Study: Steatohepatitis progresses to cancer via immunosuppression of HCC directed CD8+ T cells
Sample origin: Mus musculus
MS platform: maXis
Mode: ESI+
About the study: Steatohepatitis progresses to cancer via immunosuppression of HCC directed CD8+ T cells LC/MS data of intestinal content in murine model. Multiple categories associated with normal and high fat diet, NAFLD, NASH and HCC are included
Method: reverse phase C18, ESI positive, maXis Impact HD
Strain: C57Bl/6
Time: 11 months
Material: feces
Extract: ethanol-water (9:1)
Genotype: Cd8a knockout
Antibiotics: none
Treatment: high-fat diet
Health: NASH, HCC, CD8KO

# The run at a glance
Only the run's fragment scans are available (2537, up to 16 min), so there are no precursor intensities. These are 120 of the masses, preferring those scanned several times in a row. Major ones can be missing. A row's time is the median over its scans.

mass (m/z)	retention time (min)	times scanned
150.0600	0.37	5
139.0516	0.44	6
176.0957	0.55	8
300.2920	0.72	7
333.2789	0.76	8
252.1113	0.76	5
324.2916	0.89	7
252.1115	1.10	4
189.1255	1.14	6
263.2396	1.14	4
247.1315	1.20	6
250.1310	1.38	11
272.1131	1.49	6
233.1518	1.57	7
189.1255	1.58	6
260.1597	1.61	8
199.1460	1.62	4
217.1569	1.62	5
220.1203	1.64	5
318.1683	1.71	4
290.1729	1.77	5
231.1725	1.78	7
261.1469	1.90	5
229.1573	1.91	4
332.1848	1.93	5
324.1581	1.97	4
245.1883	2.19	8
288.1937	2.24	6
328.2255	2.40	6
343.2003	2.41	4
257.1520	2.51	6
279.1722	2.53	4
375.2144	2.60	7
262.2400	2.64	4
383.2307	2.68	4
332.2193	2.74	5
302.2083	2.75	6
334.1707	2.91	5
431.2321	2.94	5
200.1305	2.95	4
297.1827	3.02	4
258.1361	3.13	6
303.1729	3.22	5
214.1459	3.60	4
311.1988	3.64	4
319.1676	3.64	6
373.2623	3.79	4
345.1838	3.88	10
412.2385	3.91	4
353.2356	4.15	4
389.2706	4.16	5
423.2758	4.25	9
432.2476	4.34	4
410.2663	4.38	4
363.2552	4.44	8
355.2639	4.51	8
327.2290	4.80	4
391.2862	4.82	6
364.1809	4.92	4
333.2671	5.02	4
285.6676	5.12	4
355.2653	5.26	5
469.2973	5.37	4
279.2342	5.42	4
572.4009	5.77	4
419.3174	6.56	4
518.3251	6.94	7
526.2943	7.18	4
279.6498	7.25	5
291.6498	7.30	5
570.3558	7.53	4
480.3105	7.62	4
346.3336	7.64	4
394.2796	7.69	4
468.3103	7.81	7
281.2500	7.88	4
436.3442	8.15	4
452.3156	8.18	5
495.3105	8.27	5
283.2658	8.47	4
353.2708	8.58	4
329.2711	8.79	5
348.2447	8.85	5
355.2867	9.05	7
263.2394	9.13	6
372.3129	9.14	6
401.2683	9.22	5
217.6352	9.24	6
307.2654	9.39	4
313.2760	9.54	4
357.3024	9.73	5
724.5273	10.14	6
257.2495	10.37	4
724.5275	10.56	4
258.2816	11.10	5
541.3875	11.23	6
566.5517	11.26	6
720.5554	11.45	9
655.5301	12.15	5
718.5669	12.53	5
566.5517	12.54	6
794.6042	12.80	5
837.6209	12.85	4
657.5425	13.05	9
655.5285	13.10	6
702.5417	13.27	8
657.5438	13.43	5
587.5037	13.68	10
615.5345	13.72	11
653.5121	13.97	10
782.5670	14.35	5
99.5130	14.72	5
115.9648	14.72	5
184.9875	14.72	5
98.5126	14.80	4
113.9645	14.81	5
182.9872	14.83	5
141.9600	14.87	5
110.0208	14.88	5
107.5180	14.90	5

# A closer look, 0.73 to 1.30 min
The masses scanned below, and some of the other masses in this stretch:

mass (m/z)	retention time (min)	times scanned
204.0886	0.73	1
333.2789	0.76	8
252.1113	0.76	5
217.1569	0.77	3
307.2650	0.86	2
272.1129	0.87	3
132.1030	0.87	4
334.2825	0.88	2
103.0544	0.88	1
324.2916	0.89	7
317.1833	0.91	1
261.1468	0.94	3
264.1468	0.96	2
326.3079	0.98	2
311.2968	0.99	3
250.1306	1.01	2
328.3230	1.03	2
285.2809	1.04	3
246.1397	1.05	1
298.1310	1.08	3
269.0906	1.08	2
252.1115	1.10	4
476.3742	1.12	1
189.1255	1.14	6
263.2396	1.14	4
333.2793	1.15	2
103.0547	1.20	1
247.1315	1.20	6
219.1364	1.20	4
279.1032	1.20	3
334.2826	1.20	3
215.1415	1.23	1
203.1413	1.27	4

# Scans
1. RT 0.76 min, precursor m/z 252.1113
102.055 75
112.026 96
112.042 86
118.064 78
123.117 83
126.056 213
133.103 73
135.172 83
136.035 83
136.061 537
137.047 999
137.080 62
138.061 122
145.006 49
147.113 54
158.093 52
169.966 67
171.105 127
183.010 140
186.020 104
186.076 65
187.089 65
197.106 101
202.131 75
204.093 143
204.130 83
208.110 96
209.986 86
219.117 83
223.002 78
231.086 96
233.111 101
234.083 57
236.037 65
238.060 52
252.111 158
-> Likely formula C10H13N5O3 ([M+H]+, ion C10H14N5O3+). A better scan would help confirm this. Estimated probability 0.81.
Possible structures for C10H13N5O3 [M+H]+ (probability):
- cordycepin, Nc1ncnc2c1ncn2C1OC(CO)CC1O, p=9%
- Deoxyadenosine, Nc1ncnc2c1ncn2C1CC(O)C(CO)O1, p=3%
- 5'-deoxyadenosine, CC1OC(n2cnc3c(N)ncnc32)C(O)C1O, p=3%
- Oxetanocin A, Nc1ncnc2c1ncn2C1OC(CO)C1CO, p=3%
- not listed, p=82%
Fragment ions:
- 252.111: C10H14N5O3+ (precursor)
- 197.106: C8H13N4O2+ (loss of C2HNO)
- 158.093: C6H12N3O2+ (loss of C4H2N2O)
- 137.047: C5H5N4O+
- 136.061: C5H6N5+
- 126.056: C6H8NO2+
- 102.055: C4H8NO2+

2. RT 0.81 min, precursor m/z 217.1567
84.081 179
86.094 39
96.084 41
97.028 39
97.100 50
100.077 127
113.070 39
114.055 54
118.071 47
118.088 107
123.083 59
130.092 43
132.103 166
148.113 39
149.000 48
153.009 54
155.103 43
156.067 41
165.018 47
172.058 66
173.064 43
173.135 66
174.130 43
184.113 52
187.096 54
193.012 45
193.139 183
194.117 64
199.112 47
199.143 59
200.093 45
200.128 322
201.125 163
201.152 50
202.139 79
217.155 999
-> Ion formula C10H21N2O3+; adduct and structure open. A better scan would help confirm this.

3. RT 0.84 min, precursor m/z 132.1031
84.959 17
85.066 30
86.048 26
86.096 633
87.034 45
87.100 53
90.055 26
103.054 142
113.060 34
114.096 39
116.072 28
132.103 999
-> Tentatively Leucine, CC(C)CC(N)C(=O)O or a related isomer (C6H13NO2, [M+H]+). Estimated probability 0.58. Likely class: Carboxylic acids and derivatives.
Fragment ions:
- 132.103: C6H14NO2+ (precursor)
- 116.072: C5H10NO2+ (loss of CH4)
- 90.055: C3H8NO2+ (loss of C3H6)
- 86.096: C5H12N+ (loss of CH2O2)
- 85.066: C5H9O+ (loss of CH5NO)

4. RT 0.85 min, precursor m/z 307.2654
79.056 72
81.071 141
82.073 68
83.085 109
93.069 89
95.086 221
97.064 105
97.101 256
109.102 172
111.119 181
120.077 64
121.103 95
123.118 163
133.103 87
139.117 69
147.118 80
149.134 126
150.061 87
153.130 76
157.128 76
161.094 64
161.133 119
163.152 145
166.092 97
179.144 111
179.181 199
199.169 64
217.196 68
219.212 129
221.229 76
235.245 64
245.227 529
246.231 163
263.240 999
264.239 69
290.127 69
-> Ion formula C20H35O2+; adduct and structure open. Estimated probability 0.99. Likely class: Fatty Acyls.
Fragment ions:
- 263.240: C18H31O+ (loss of C2H4O)
- 245.227: C18H29+ (loss of C2H6O2)
- 235.245: C17H31+ (loss of C3H4O2)
- 221.229: C16H29+ (loss of C4H6O2)
- 219.212: C16H27+ (loss of C4H8O2)
- 217.196: C16H25+ (loss of C4H10O2)
- 199.169: C12H23O2+
- 179.181: C13H23+
- 179.144: C12H19O+
- 161.133: C12H17+
- 149.134: C11H17+
- 147.118: C11H15+
- 133.103: C10H13+
- 123.118: C9H15+
- 121.103: C9H13+
- 111.119: C8H15+
- 109.102: C8H13+
- 97.101: C7H13+
- 97.064: C6H9O+
- 95.086: C7H11+
- 83.085: C6H11+
- 81.071: C6H9+
- 79.056: C6H7+

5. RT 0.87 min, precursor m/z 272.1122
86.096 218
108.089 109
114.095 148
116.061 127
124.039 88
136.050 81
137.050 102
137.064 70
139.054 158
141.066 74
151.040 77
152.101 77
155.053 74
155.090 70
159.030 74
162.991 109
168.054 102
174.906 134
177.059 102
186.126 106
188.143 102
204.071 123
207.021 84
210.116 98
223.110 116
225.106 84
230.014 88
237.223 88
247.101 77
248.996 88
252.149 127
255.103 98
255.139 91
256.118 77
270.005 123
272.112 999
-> Tentative composition C10H19NNaO6+. This ion alone may not settle the call.

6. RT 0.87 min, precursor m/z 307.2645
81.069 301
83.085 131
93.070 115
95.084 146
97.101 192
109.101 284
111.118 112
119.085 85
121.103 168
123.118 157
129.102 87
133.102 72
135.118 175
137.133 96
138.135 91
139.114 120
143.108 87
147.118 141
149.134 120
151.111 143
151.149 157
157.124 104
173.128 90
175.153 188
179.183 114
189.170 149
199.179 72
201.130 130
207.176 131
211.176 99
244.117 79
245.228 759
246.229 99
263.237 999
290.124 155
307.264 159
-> Ion formula C20H35O2+; adduct and structure open. Estimated probability 0.99.
Fragment ions:
- 307.264: C20H35O2+ (precursor)
- 263.237: C18H31O+ (loss of C2H4O)
- 245.228: C18H29+ (loss of C2H6O2)
- 207.176: C14H23O+
- 157.124: C9H17O2+
- 151.149: C11H19+
- 151.111: C10H15O+
- 149.134: C11H17+
- 147.118: C11H15+
- 143.108: C8H15O2+
- 139.114: C9H15O+
- 137.133: C10H17+
- 135.118: C10H15+
- 133.102: C10H13+
- 123.118: C9H15+
- 121.103: C9H13+
- 119.085: C9H11+
- 111.118: C8H15+
- 109.101: C8H13+
- 97.101: C7H13+
- 93.070: C7H9+
- 83.085: C6H11+
- 81.069: C6H9+

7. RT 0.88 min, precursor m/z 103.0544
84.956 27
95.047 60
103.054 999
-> Ion formula C8H7+; adduct and structure open. A better scan would help confirm this.

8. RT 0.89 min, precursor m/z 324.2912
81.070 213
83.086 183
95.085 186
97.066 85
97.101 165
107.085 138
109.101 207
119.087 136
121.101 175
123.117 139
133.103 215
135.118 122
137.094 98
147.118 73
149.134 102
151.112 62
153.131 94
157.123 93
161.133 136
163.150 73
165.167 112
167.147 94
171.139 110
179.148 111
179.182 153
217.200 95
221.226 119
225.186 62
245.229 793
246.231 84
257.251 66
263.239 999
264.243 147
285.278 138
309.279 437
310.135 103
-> Formula only (level 4): ion C20H38NO2+; adduct uncertain.
Fragment ions:
- 285.278: C18H37O2+ (loss of C2HN)
- 263.239: C18H31O+ (loss of C2H7NO)
- 245.229: C18H29+
- 225.186: C14H25O2+ (loss of C6H13N)
- 221.226: C16H29+
- 179.182: C13H23+
- 171.139: C10H19O2+
- 163.150: C12H19+
- 161.133: C12H17+
- 157.123: C9H17O2+
- 151.112: C10H15O+
- 149.134: C11H17+
- 147.118: C11H15+
- 135.118: C10H15+
- 133.103: C10H13+
- 123.117: C9H15+
- 121.101: C9H13+
- 119.087: C9H11+
- 109.101: C8H13+
- 107.085: C8H11+
- 97.101: C7H13+
- 97.066: C6H9O+
- 95.085: C7H11+
- 83.086: C6H11+
- 81.070: C6H9+

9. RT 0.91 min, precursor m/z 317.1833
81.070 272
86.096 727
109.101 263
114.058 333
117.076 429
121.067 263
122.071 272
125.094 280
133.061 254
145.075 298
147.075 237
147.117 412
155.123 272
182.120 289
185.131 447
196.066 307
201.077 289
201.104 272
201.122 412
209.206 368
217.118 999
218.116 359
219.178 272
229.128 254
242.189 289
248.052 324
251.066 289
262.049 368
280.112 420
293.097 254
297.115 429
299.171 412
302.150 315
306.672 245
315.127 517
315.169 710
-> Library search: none. Ranked ion formulas (unconfirmed): C13H25N4O5+ 0.11. Small ions: 86.096 C5H12N+. Often a marker: 86.096 (leucine or isoleucine immonium); isomers are possible.

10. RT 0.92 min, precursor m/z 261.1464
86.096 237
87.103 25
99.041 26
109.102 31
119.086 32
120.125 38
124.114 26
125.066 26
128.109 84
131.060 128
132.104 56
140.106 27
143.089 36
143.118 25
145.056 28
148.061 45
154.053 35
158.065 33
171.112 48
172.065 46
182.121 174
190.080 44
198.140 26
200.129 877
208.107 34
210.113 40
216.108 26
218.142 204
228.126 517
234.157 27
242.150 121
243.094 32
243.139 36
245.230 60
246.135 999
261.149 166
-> Likely formula C11H20N2O5 ([M+H]+, ion C11H21N2O5+).

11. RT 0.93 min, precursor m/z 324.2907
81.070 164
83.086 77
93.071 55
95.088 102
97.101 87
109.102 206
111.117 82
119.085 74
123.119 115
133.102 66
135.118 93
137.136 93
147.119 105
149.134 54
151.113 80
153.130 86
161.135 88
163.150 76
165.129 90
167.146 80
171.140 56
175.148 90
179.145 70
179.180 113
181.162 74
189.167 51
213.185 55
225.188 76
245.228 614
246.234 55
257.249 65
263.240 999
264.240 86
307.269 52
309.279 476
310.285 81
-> Tentative composition C20H38NO2+. This ion alone may not settle the call. Estimated probability 0.54.
Fragment ions:
- 263.240: C18H31O+ (loss of C2H7NO)
- 257.249: C16H33O2+ (loss of C4H5N)
- 245.228: C18H29+
- 213.185: C13H25O2+
- 179.180: C13H23+
- 179.145: C12H19O+
- 175.148: C13H19+
- 171.140: C10H19O2+
- 165.129: C11H17O+
- 151.113: C10H15O+
- 149.134: C11H17+
- 147.119: C11H15+
- 135.118: C10H15+
- 133.102: C10H13+
- 123.119: C9H15+
- 119.085: C9H11+
- 111.117: C8H15+
- 109.102: C8H13+
- 97.101: C7H13+
- 93.071: C7H9+
- 83.086: C6H11+
- 81.070: C6H9+

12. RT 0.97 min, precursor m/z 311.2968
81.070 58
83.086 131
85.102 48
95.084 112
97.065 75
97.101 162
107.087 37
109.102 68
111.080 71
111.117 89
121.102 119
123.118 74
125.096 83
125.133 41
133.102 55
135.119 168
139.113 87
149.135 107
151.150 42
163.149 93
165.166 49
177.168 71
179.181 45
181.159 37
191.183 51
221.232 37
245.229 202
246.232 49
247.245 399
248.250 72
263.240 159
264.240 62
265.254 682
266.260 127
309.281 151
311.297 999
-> C20H38O2, [M+H]+: FA 18:1 ethyl ester or an isomer (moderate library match).
Fragment ions:
- 311.297: C20H39O2+ (precursor)
- 265.254: C18H33O+ (loss of C2H6O)
- 247.245: C18H31+
- 181.159: C12H21O+
- 163.149: C12H19+
- 151.150: C11H19+
- 139.113: C9H15O+
- 135.119: C10H15+
- 125.133: C9H17+
- 125.096: C8H13O+
- 123.118: C9H15+
- 121.102: C9H13+
- 111.117: C8H15+
- 111.080: C7H11O+
- 109.102: C8H13+
- 107.087: C8H11+
- 97.101: C7H13+
- 97.065: C6H9O+
- 85.102: C6H13+
- 83.086: C6H11+
- 81.070: C6H9+

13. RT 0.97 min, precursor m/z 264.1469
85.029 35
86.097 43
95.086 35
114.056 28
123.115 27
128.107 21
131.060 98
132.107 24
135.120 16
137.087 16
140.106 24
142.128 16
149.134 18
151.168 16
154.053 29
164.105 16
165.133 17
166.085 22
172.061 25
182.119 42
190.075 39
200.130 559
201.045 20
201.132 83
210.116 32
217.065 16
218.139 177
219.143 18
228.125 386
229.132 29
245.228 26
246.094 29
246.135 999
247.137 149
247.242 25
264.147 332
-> Likely formula C11H21NO6 ([M+H]+, ion C11H22NO6+). Estimated probability 0.97. Likely class: Carboxylic acids and derivatives.
Possible structures for C11H21NO6 [M+H]+ (probability):
- CC(C)CC(NCC(=O)C(O)C(O)CO)C(=O)O, p=19%
- CC(C)CC(NCC1(O)OCC(O)C1O)C(=O)O (in silico), p=11%
- CCC(C)C(NCC(=O)C(O)C(O)CO)C(=O)O, p=4%
- not listed, p=66%
Fragment ions:
- 264.147: C11H22NO6+ (precursor)
- 246.135: C11H20NO5+ (loss of H2O)
- 228.125: C11H18NO4+ (loss of 2 H2O)
- 218.139: C10H20NO4+ (loss of CH2O2)
- 200.130: C10H18NO3+ (loss of CH2O2 + H2O)
- 182.119: C10H16NO2+
- 86.097: C5H12N+

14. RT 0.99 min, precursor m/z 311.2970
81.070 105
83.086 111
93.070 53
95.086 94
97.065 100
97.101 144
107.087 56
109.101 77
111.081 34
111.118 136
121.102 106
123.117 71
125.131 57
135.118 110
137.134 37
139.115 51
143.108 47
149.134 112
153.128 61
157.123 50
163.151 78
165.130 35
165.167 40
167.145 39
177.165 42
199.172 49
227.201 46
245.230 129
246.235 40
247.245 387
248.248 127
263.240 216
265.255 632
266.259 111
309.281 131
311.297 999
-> FA 18:1 ethyl ester, C20H38O2, [M+H]+ (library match).
Fragment ions:
- 311.297: C20H39O2+ (precursor)
- 265.255: C18H33O+ (loss of C2H6O)
- 247.245: C18H31+
- 167.145: C11H19O+
- 153.128: C10H17O+
- 149.134: C11H17+
- 143.108: C8H15O2+
- 137.134: C10H17+
- 135.118: C10H15+
- 123.117: C9H15+
- 121.102: C9H13+
- 111.118: C8H15+
- 111.081: C7H11O+
- 109.101: C8H13+
- 107.087: C8H11+
- 97.101: C7H13+
- 97.065: C6H9O+
- 95.086: C7H11+
- 93.070: C7H9+
- 83.086: C6H11+
- 81.070: C6H9+

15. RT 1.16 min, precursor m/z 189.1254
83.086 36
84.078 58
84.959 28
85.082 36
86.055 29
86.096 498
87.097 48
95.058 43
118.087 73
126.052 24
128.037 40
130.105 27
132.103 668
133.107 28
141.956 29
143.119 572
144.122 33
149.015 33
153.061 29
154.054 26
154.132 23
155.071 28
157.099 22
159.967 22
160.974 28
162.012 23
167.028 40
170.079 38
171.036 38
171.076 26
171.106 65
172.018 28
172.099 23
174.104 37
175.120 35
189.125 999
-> Likely formula C8H16N2O3 ([M+H]+, ion C8H17N2O3+). Estimated probability 0.94.
Possible structures for C8H16N2O3 [M+H]+ (probability):
- Gly-Ile, CCC(C)C(NC(=O)CN)C(=O)O, p=17%
- not listed, p=83%
Fragment ions:
- 189.125: C8H17N2O3+ (precursor)
- 143.119: C7H15N2O+ (loss of CH2O2)
- 132.103: C6H14NO2+ (loss of C2H3NO)
- 118.087: C5H12NO2+ (loss of C3H5NO)
- 86.096: C5H12N+
- 83.086: C6H11+

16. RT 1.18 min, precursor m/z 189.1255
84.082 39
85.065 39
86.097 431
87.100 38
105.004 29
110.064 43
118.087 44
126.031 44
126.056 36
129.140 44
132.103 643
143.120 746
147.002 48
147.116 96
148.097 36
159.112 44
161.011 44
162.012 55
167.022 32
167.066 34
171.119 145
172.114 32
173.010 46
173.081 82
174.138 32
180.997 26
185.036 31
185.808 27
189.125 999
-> Likely formula C8H16N2O3 ([M+H]+, ion C8H17N2O3+). Estimated probability 0.95. Likely class: Carboxylic acids and derivatives.
Possible structures for C8H16N2O3 [M+H]+ (probability):
- Gly-Ile, CCC(C)C(NC(=O)CN)C(=O)O, p=17%
- not listed, p=83%
Fragment ions:
- 189.125: C8H17N2O3+ (precursor)
- 159.112: C7H15N2O2+ (loss of CH2O)
- 148.097: C6H14NO3+ (loss of C2H3N)
- 143.120: C7H15N2O+ (loss of CH2O2)
- 132.103: C6H14NO2+ (loss of C2H3NO)
- 126.056: C6H8NO2+
- 118.087: C5H12NO2+ (loss of C3H5NO)
- 86.097: C5H12N+
- 85.065: C5H9O+
- 84.082: C5H10N+

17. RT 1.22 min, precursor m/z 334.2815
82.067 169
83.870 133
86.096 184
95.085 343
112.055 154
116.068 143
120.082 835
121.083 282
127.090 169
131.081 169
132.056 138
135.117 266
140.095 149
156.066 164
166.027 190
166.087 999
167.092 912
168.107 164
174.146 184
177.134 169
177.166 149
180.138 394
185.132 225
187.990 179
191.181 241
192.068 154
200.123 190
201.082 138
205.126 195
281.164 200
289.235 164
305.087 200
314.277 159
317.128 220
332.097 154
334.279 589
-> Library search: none. No confident formula. Precursor loses HF to 314.277. Small ions: 131.081 C5H11N2O2+, 120.082 C8H10N+, 86.096 C5H12N+. Often a marker: 120.082 (phenylalanine immonium), 86.096 (leucine or isoleucine immonium); isomers are possible.

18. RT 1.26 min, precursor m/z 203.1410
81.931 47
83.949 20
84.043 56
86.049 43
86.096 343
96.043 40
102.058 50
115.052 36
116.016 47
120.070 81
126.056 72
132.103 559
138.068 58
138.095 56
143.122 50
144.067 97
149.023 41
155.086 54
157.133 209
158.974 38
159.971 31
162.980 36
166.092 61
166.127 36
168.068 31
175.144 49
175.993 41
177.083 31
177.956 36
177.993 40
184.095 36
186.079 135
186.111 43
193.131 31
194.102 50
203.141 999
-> Likely formula C9H18N2O3 ([M+H]+, ion C9H19N2O3+). Estimated probability 0.93. Likely class: Carboxylic acids and derivatives.
Possible structures for C9H18N2O3 [M+H]+ (probability):
- Ala-Leu, CC(C)CC(NC(=O)C(C)N)C(=O)O, p=36%
- Ala-Ile, CCC(C)C(NC(=O)C(C)N)C(=O)O, p=15%
- not listed, p=49%
Fragment ions:
- 203.141: C9H19N2O3+ (precursor)
- 175.144: C8H19N2O2+ (loss of CO)
- 157.133: C8H17N2O+ (loss of CH2O2)
- 144.067: C6H10NO3+ (loss of C3H9N)
- 132.103: C6H14NO2+ (loss of C3H5NO)
- 126.056: C6H8NO2+
- 86.096: C5H12N+

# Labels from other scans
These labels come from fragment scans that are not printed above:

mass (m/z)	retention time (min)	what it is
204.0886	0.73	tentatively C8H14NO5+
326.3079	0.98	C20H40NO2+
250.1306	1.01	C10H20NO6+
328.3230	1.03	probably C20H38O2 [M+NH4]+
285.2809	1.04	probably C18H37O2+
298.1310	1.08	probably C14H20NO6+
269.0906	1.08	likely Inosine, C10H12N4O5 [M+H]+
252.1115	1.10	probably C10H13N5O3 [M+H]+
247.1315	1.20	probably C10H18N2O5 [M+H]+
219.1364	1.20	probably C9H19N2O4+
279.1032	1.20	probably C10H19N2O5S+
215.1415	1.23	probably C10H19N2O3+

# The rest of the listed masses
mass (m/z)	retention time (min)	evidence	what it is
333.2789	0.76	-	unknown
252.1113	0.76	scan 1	probably C10H13N5O3 [M+H]+
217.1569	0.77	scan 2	probably C10H21N2O3+
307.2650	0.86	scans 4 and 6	C20H35O2+
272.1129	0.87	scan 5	tentatively C10H19NNaO6+
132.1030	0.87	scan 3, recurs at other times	tentatively Leucine or an isomer, C6H13NO2 [M+H]+ (perhaps background, or a peak's tail)
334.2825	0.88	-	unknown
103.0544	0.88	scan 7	probably C8H7+
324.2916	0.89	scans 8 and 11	C20H38NO2+
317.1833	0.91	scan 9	unknown
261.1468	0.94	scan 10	probably C11H20N2O5 [M+H]+
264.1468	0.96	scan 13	probably C11H21NO6 [M+H]+
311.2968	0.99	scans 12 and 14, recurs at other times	putatively FA 18:1 ethyl ester, C20H38O2 [M+H]+ (perhaps background, or a peak's tail)
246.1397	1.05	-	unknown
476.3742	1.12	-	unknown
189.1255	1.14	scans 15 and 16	probably C8H16N2O3 [M+H]+
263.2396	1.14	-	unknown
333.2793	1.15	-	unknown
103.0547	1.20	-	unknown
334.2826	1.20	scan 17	unknown
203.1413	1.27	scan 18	probably C9H18N2O3 [M+H]+